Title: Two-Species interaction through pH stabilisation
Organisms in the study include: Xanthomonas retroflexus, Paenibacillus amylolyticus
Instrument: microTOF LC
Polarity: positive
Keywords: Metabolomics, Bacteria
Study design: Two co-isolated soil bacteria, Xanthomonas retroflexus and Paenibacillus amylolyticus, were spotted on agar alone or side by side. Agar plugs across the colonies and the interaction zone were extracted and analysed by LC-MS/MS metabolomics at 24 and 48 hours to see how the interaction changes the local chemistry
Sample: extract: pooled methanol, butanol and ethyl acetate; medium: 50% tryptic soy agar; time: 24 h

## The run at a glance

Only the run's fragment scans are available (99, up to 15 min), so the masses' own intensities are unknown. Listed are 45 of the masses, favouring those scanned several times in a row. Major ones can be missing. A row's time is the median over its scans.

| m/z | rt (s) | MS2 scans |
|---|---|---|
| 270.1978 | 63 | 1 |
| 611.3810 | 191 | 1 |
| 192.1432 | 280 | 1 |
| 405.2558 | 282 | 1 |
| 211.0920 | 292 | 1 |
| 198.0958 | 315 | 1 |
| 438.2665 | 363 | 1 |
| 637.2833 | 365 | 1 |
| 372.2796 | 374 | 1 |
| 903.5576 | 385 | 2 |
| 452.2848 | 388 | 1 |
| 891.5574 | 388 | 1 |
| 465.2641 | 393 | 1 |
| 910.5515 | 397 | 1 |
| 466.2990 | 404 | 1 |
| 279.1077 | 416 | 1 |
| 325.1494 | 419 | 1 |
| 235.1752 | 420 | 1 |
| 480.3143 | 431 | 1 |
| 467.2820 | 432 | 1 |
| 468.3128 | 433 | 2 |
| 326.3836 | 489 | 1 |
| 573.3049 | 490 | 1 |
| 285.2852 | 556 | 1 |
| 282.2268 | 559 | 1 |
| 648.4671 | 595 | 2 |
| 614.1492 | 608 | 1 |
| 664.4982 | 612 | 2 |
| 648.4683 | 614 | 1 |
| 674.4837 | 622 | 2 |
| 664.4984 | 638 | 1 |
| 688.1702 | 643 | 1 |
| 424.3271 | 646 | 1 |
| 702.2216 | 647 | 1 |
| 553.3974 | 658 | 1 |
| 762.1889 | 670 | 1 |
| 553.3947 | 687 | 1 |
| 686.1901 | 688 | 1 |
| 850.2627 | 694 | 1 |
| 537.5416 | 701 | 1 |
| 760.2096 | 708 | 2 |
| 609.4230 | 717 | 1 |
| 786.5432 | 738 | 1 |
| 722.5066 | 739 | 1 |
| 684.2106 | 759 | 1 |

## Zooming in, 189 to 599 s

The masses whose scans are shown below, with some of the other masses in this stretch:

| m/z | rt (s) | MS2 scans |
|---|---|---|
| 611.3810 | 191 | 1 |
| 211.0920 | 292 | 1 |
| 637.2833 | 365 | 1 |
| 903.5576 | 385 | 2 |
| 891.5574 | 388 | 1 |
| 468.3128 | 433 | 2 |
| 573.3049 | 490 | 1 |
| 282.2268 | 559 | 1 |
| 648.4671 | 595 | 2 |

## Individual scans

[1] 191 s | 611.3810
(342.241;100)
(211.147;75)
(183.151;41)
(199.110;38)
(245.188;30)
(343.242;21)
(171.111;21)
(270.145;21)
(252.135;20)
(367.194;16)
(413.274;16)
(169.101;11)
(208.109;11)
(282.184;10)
Likely formula C29H50N6O8 ([M+H]+, ion C29H51N6O8+). Confidence 0.99. Likely class: Polypeptides.
Peak formulas, by exact mass: 169.101: C13H13+; 183.151: C10H19N2O+; 199.110: C9H15N2O3+; 208.109: C10H14N3O2+; 245.188: C12H25N2O3+; 252.135: C12H18N3O3+; 367.194: C12H27N6O7+

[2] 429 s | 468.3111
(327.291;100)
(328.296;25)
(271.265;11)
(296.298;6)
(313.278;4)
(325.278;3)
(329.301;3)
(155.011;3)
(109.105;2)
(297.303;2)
Composition C22H47NO7P+; not identified further. Confidence 1.00. Likely class: Glycerophospholipids.
Peak formulas, by exact mass: 271.265: C17H35O2+ loss of C5H12NO5P; 296.298: C19H38NO+ loss of C3H9O6P; 327.291: C20H39O3+ loss of C2H8NO4P

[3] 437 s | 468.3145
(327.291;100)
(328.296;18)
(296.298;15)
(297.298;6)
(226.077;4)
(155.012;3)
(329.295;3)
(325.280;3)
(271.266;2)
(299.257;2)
Composition C22H47NO7P+; not identified further. Confidence 1.00. Likely class: Glycerophospholipids.
Peak formulas, by exact mass: 296.298: C19H38NO+ loss of C3H9O6P; 327.291: C20H39O3+ loss of C2H8NO4P

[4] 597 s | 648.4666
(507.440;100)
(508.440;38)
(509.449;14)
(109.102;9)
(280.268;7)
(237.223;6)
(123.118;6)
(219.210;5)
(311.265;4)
Likely formula C34H66NO8P ([M+H]+, ion C34H67NO8P+). Confidence 0.97. Likely class: Glycerophospholipids.
Peak formulas, by exact mass: 109.102: C8H13+; 123.118: C9H15+; 219.210: C16H27+; 237.223: C16H29O+; 280.268: C18H34NO+; 507.440: C32H59O4+ loss of C2H8NO4P; 508.440: C31H58NO4+ loss of C3H9O4P

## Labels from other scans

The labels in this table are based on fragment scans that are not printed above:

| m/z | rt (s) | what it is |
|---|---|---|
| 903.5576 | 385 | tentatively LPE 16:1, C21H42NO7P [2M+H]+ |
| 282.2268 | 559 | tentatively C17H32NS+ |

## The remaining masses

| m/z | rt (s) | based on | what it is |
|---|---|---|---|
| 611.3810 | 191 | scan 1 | probably C29H50N6O8 [M+H]+ |
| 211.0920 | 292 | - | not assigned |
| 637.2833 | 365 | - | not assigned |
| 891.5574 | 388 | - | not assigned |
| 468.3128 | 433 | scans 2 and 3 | C22H47NO7P+ |
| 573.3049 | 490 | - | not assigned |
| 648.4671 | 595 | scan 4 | probably C34H66NO8P [M+H]+ |